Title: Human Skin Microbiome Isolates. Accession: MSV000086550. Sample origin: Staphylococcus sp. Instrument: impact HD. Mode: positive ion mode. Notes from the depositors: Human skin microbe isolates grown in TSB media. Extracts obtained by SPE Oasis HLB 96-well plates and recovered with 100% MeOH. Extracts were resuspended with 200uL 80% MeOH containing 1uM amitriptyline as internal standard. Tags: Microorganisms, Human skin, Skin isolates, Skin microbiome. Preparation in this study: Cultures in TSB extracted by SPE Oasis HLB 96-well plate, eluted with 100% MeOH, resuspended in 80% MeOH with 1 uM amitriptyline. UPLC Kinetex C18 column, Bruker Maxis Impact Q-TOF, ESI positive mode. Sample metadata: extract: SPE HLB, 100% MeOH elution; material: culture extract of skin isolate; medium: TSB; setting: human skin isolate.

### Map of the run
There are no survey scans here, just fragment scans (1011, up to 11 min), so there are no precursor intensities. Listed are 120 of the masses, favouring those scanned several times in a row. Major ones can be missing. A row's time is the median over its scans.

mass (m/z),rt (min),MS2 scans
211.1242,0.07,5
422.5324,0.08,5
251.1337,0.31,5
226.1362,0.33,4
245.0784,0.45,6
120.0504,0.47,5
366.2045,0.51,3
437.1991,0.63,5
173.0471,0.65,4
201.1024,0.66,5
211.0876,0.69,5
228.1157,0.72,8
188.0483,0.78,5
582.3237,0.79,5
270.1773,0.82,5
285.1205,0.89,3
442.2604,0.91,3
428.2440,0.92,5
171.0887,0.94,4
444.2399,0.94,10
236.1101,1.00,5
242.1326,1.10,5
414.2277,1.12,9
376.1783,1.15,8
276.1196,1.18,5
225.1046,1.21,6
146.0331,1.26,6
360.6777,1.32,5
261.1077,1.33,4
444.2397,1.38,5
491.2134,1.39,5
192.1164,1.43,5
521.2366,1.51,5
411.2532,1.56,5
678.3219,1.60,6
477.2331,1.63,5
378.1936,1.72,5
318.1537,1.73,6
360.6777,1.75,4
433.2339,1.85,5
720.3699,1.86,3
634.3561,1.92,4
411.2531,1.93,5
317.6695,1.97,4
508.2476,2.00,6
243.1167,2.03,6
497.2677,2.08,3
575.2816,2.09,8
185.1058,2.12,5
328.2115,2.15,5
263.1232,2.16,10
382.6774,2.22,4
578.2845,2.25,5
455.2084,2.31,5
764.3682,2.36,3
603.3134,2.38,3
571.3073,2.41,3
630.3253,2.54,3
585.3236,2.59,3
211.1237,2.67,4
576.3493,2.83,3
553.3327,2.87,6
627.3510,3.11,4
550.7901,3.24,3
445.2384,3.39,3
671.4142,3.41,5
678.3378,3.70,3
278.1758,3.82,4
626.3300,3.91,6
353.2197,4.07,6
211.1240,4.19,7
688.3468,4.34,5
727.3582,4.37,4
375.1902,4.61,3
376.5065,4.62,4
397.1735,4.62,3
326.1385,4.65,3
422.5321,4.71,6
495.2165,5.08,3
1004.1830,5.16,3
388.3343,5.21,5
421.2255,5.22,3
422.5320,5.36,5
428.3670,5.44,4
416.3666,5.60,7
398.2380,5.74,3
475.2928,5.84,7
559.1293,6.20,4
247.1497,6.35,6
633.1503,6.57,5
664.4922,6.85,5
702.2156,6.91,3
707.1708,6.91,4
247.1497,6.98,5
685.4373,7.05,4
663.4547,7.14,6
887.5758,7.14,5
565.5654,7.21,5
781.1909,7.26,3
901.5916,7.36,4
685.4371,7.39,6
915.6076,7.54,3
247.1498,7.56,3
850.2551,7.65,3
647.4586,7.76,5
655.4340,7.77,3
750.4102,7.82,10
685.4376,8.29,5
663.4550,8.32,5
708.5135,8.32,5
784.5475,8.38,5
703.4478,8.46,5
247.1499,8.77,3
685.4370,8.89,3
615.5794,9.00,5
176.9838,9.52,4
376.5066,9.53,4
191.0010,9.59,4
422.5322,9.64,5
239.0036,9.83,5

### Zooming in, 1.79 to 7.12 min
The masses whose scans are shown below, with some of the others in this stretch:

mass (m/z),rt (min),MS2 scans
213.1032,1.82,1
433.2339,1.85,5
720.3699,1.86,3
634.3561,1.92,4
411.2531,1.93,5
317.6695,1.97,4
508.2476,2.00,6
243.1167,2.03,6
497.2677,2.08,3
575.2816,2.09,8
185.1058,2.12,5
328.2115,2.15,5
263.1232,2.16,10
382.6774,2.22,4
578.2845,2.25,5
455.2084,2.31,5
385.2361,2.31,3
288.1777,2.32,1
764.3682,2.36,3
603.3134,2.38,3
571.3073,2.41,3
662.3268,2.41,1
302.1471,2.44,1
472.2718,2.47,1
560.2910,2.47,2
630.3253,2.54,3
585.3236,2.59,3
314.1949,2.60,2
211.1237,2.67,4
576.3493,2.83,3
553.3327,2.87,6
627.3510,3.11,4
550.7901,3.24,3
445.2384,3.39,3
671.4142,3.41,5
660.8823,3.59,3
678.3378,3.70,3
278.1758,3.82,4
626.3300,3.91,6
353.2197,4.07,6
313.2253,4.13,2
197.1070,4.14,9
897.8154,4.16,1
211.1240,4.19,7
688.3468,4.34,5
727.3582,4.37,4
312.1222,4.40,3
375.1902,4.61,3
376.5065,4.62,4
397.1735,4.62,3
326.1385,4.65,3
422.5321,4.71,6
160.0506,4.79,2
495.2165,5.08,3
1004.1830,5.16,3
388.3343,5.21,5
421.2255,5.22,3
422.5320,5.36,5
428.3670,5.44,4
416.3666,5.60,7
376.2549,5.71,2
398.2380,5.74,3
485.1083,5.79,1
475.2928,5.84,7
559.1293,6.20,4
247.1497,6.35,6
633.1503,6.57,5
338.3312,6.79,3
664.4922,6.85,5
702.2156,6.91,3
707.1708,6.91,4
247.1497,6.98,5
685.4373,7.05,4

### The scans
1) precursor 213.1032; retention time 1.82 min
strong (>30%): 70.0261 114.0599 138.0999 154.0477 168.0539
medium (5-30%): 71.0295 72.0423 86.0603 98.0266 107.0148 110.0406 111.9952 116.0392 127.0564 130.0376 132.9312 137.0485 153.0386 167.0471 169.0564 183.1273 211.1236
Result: Not annotated.

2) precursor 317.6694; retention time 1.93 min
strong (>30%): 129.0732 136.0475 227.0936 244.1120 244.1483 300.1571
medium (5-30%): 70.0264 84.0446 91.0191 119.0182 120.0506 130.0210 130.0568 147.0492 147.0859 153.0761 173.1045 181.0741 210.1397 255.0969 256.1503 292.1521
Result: Small ions: 84.0446 C4H6NO+.

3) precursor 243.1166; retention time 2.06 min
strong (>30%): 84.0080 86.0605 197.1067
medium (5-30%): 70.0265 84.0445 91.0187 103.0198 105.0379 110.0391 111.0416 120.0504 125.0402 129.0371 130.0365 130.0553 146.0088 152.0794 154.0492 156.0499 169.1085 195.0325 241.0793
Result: Small ions: 169.1085 C7H13N4O+, 86.0605 C4H8NO+, 84.0445 C4H6NO+, 84.0080 C3H2NO2+.

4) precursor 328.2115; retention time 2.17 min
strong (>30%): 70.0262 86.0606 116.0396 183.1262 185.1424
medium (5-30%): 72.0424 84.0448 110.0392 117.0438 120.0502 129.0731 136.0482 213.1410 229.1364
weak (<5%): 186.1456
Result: Small ions: 86.0606 C4H8NO+, 84.0448 C4H6NO+.

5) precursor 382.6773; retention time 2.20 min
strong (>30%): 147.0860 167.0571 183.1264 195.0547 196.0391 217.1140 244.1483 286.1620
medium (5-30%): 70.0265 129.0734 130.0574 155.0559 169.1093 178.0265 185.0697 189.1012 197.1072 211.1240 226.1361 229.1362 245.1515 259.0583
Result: Not annotated.

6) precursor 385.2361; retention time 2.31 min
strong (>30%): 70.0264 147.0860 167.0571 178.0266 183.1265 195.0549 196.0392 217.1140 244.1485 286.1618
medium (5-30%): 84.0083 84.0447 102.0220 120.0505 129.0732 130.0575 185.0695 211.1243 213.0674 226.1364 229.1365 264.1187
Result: Small ions: 84.0447 C4H6NO+, 84.0083 C3H2NO2+.

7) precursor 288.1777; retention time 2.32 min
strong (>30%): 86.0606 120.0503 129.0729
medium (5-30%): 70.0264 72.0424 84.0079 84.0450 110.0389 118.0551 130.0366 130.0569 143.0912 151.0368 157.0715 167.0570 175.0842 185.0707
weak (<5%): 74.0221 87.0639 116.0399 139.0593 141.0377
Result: Likely magnesium adduct ion: MgC11H26N3O4+. Confidence 0.55.

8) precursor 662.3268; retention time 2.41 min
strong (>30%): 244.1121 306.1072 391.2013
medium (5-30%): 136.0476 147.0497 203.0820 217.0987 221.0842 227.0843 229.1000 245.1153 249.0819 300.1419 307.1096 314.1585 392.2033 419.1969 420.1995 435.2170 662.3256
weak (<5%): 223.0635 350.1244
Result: Unassigned.

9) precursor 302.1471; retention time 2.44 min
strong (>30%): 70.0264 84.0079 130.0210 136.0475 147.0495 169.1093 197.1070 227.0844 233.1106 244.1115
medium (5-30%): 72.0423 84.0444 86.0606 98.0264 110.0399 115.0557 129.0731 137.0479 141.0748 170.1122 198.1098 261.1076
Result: Small ions: 86.0606 C4H8NO+, 84.0444 C4H6NO+, 84.0079 C3H2NO2+.

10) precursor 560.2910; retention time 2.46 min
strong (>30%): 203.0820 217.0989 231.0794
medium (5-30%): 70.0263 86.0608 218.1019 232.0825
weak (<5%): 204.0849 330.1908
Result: No confident match or formula.

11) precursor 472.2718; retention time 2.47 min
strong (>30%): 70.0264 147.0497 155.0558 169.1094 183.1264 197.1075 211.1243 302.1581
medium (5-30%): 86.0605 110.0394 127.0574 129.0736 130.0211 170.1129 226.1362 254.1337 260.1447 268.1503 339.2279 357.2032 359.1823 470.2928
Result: Small ions: 86.0605 C4H8NO+.

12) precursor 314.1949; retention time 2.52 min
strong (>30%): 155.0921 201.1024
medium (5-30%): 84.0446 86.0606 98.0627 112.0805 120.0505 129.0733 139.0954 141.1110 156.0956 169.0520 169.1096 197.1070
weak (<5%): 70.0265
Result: Small ions: 86.0606 C4H8NO+, 84.0446 C4H6NO+.

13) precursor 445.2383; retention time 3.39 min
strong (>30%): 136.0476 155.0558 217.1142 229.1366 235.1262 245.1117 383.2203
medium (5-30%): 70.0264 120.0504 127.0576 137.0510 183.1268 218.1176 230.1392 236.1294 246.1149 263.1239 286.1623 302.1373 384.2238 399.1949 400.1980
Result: Likely magnesium adduct ion: MgC17H38N2O8Na+. Confidence 0.53.

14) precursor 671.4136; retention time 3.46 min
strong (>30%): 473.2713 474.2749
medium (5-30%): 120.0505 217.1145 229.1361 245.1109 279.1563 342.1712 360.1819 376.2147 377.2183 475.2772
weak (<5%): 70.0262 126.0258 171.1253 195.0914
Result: Tentative composition C35H55N6O7+. The call may need more than this one scan. Confidence 0.55.
Peaks:
  m/z 473.2713 C20H37N6O7+ loss of C15H18
  m/z 376.2147 C24H28N2O2+•
  m/z 360.1819 C21H22N5O+
  m/z 279.1563 C12H19N6O2+
  m/z 245.1109 C8H15N5O4+•
  m/z 195.0914 C13H11N2+

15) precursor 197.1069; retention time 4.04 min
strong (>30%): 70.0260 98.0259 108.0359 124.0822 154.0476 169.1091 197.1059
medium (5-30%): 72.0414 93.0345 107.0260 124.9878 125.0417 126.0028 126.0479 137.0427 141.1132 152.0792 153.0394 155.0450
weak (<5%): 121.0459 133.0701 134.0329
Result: Unassigned.

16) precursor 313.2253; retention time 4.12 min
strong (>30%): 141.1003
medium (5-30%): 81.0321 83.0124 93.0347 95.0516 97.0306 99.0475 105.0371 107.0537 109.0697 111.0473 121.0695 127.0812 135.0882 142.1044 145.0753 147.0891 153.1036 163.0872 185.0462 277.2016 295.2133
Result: Small ions: 83.0124 C4H3O2+.

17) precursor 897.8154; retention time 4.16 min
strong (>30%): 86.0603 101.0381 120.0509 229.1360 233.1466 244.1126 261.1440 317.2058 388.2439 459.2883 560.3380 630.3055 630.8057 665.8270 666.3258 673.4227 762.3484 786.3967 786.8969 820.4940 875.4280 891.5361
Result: Small ions: 101.0381 C8H5+, 86.0603 C4H8NO+.

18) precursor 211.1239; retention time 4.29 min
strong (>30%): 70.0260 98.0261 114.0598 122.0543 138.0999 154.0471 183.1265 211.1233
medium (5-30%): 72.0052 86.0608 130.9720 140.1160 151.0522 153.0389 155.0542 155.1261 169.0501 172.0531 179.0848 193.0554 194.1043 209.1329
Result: No annotation.

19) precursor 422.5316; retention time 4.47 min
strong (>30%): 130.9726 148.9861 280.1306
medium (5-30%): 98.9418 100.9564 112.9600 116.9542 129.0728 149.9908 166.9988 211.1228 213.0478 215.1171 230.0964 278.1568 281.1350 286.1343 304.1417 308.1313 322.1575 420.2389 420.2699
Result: Reads as inorganic or metal-containing ion. A better scan would help confirm this. Confidence 0.77.

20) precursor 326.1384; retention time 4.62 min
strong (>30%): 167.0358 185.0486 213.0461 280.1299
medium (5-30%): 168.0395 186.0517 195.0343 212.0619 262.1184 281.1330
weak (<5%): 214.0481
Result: Ion C19H20NO4+, likely [M+H]+ of C19H19NO4; structure open.

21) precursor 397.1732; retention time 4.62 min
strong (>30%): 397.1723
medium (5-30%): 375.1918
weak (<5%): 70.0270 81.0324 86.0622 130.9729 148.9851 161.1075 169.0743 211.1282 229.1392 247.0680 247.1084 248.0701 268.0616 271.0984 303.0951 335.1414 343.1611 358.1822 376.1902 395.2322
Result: Tentative composition C20H26N2NaO5+. A better scan would help confirm this.

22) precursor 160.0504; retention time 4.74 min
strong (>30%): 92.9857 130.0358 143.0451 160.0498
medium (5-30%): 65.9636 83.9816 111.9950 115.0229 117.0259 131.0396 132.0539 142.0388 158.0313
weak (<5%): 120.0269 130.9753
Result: Losses from the precursor: H2O to 142.0388.

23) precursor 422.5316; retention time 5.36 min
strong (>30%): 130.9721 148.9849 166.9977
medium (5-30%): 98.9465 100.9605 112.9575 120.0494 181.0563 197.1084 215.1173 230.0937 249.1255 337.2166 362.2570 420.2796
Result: Reads as inorganic or metal-containing ion. Confidence 0.80.

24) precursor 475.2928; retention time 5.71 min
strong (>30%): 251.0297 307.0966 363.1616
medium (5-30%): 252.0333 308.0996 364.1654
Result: Tentative composition C26H35N8O+. This ion alone may not settle the call. Some main peaks are unassigned, so the spectrum may be mixed.

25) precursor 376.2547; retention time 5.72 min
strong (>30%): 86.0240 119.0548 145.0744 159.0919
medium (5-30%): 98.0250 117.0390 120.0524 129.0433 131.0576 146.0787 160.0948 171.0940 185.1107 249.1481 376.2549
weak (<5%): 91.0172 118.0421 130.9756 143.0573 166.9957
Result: Small ions: 159.0919 C10H11N2+, 86.0240 C3H4NO2+.

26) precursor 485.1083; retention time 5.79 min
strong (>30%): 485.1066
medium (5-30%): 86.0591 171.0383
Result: Reads as siloxane background ion. A better scan would help confirm this. Confidence 0.93.

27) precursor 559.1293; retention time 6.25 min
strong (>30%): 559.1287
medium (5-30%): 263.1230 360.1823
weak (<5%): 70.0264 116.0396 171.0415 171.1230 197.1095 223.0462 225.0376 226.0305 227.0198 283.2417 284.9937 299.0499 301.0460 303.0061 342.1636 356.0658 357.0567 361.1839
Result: Tentative composition C26H25ClN6NaO3S+. A better scan would help confirm this. Confidence 0.69.
Structure candidates for C26H25ClN6O3S [M+Na]+, most likely first:
  N#CCCN(C1CCCC1)S(=O)(=O)c1ccc(Nc2ncc3c(n2)-c2ccc(Cl)cc2NC(=O)C3)cc1 (8%)
  [C-]#[N+]CCN(C1CCCC1)S(=O)(=O)c1ccc(Nc2ncc3c(n2)-c2ccc(Cl)cc2NC(=O)C3)cc1 (3%)
  not listed (89%)
Peaks:
  m/z 559.1287 precursor
  m/z 360.1823 C21H22N5O+ loss of C5H3ClNNaO2S
  m/z 223.0462 C6H9ClN6Na+
  m/z 197.1095 C12H18Cl+
  m/z 70.0264 CH5NNaO+

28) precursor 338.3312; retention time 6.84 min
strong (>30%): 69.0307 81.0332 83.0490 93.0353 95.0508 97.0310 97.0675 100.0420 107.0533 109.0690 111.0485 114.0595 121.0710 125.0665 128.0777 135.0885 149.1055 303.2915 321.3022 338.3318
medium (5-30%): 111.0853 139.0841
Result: Small ions: 83.0490 C5H7O+, 81.0332 C5H5O+.

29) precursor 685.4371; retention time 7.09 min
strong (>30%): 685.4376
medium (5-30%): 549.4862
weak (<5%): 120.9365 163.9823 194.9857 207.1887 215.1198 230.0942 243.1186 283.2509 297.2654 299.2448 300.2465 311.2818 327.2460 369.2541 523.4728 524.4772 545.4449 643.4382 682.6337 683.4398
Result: Tentative composition C37H67O7P2+. A better scan would help confirm this.

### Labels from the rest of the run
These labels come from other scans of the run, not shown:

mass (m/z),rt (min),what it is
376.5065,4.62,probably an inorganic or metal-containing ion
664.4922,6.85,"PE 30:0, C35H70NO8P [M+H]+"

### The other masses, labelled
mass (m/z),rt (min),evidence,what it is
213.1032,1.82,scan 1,unknown
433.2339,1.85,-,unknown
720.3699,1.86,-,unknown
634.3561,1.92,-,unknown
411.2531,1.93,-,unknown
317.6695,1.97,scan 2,unknown
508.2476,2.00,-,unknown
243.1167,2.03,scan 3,unknown
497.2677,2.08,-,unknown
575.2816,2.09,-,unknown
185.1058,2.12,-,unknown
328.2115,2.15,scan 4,unknown
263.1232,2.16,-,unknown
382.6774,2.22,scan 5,unknown
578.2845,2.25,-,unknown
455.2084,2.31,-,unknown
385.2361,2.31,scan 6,unknown
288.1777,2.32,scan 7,probably a magnesium adduct ion
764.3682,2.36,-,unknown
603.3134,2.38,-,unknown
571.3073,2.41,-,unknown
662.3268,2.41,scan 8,unknown
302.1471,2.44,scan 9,unknown
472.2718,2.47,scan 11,unknown
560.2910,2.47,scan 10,unknown
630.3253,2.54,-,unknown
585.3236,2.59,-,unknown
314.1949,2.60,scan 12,unknown
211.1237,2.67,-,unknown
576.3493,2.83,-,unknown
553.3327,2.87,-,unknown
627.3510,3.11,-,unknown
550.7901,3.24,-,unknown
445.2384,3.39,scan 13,probably a magnesium adduct ion
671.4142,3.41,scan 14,tentatively C35H55N6O7+
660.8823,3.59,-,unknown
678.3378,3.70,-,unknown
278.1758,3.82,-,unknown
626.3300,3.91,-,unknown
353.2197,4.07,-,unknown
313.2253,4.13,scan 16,unknown
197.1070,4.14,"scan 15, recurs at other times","unknown (perhaps background, or a peak's tail)"
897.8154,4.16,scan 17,unknown
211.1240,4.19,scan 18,unknown
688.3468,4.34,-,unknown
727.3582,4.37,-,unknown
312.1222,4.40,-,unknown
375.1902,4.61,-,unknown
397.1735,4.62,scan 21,tentatively C20H26N2NaO5+
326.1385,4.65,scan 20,probably C19H19NO4 [M+H]+
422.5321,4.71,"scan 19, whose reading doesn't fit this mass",unknown
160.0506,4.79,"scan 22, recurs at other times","unknown (perhaps background, or a peak's tail)"
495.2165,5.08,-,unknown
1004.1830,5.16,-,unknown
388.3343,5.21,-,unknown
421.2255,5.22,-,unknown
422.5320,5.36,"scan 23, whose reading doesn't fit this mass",unknown
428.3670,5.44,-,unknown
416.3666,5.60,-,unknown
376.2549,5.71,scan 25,unknown
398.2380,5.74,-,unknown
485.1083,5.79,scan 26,probably a siloxane background ion
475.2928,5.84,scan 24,tentatively C26H35N8O+ (the spectrum may be mixed)
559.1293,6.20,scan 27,tentatively C26H25ClN6NaO3S+
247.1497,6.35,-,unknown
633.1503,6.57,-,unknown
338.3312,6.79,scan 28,unknown
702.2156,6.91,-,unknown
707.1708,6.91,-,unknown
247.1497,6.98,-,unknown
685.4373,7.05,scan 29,tentatively C37H67O7P2+